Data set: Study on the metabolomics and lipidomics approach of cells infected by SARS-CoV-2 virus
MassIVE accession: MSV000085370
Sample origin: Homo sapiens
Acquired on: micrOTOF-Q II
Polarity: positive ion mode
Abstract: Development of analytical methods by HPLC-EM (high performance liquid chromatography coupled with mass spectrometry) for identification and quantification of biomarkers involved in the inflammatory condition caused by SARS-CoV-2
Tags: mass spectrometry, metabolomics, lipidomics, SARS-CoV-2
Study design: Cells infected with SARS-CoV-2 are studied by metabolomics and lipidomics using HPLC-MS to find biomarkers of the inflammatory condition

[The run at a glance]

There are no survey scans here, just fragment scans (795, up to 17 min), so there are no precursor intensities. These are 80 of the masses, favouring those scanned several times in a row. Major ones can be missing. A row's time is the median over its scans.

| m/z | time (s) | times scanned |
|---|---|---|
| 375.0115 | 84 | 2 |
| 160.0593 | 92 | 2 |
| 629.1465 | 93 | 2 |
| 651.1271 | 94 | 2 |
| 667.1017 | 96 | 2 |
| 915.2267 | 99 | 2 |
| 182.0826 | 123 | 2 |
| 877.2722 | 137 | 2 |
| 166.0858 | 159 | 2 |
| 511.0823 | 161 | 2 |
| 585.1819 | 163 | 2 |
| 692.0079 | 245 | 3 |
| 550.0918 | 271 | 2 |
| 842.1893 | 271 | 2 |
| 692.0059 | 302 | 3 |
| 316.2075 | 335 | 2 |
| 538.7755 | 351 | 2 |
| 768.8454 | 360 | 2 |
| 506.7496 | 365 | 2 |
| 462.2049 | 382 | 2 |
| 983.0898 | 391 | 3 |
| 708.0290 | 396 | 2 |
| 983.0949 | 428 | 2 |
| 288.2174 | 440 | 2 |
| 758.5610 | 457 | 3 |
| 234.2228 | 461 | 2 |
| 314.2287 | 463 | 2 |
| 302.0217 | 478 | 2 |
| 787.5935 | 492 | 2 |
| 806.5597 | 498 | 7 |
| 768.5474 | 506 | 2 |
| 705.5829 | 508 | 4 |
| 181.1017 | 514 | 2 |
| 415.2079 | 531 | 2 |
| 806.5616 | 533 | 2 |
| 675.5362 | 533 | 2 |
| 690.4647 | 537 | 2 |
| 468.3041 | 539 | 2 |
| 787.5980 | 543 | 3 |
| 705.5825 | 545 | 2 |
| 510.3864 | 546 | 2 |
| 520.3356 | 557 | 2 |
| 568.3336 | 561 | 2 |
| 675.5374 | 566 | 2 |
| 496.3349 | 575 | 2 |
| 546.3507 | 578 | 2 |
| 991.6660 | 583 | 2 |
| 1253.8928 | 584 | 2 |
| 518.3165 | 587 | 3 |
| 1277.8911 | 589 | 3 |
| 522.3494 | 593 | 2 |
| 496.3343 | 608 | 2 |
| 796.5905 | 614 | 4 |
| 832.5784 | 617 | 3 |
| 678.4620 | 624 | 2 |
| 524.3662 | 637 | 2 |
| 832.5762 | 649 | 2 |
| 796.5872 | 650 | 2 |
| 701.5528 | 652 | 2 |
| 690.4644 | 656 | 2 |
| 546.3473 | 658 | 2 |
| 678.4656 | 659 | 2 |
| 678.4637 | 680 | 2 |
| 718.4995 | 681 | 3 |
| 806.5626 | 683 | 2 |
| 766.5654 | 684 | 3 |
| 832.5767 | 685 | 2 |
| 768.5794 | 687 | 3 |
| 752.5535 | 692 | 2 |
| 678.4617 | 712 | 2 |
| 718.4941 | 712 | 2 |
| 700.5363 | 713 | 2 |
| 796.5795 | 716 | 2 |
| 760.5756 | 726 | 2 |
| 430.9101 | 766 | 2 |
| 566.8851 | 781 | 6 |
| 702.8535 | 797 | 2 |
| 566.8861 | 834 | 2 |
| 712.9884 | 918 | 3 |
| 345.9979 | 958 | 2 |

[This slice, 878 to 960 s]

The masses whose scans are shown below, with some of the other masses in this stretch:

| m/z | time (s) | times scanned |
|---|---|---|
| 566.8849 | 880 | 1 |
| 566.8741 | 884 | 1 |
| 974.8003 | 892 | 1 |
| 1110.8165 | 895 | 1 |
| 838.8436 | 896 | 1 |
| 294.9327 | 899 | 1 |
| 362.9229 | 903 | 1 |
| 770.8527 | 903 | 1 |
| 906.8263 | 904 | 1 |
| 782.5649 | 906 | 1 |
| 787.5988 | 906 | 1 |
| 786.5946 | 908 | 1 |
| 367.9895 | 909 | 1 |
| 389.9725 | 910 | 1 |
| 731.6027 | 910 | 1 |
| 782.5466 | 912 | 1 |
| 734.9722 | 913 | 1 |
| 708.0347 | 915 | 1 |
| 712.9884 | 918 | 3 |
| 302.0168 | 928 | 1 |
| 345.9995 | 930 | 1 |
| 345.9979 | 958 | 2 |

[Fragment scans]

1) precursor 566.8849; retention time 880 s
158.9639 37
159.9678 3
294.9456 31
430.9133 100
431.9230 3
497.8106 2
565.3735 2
Likely salt cluster ion. (p = 0.80)

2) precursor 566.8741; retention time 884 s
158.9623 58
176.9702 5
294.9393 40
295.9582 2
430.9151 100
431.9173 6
Likely inorganic or metal-containing ion. (p = 0.80)

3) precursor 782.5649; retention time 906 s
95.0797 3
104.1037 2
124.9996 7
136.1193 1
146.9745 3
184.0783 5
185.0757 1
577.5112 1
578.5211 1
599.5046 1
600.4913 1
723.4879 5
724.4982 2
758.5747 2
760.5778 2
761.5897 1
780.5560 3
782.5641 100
Probably PC 36:4, C44H80NO8P, as [M+H]+.

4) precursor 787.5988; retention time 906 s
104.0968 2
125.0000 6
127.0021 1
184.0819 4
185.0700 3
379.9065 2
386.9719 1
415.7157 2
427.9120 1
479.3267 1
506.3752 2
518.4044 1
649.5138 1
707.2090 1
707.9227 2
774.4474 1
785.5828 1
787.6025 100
Ion formula probably C44H85NO8P+. The selected precursor is its M+1 isotope peak.

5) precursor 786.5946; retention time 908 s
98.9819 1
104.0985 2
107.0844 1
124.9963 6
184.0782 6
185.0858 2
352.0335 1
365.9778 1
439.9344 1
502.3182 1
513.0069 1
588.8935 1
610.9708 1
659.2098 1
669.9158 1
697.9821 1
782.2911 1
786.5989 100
The ion is C44H85NO8P+.

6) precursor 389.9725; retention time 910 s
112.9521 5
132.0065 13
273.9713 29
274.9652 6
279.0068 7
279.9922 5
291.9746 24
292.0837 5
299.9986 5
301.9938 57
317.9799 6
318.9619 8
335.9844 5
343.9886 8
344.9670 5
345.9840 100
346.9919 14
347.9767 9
Likely inorganic or metal-containing ion. A better scan would help confirm this. (p = 0.65)

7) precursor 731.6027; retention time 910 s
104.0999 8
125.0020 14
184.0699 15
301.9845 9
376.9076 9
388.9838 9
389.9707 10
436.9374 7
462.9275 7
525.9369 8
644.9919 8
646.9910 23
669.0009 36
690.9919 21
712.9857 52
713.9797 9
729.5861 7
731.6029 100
Ion formula probably C41H84N2O6P+. Some main peaks are unassigned, so the spectrum may be mixed.

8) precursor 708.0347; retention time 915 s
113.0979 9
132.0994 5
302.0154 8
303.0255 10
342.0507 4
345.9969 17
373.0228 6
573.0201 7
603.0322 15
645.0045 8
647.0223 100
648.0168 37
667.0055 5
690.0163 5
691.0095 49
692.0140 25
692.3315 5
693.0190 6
Neutral losses: NH3 to 691.0095, C2H4O2 to 648.0168.

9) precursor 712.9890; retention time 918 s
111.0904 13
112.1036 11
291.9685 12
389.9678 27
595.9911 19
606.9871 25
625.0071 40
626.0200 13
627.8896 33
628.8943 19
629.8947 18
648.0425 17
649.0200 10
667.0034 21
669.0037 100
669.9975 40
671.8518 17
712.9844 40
Neutral losses: CO2 to 669.0037. Fragments with one fitting formula: 111.0904 C6H11N2+.

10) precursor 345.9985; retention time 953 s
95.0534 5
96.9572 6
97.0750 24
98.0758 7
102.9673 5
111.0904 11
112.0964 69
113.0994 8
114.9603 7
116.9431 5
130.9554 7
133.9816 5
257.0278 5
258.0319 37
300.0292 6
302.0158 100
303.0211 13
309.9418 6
Fragments with one fitting formula: 111.0904 C6H11N2+, 97.0750 C5H9N2+.

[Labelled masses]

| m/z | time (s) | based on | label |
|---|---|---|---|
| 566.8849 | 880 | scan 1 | probably a salt cluster ion |
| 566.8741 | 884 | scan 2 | probably an inorganic or metal-containing ion |
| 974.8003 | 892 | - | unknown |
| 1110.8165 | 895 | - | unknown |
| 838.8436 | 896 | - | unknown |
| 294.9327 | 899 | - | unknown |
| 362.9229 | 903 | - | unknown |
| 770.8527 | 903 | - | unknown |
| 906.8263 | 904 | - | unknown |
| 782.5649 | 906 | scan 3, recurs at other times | likely PC 36:4, C44H80NO8P [M+H]+ (perhaps background, or a peak's tail) |
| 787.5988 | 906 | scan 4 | perhaps an isotope peak of C44H85NO8P+ |
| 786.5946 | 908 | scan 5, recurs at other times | probably C44H85NO8P+ (perhaps background, or a peak's tail) |
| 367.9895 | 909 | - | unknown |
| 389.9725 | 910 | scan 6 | probably an inorganic or metal-containing ion |
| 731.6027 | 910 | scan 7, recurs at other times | tentatively C41H84N2O6P+ (the spectrum may be mixed) (perhaps background, or a peak's tail) |
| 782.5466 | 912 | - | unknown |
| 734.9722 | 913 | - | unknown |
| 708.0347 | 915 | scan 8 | unknown |
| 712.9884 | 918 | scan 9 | unknown |
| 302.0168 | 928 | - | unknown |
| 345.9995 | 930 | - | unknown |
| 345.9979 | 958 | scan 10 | unknown |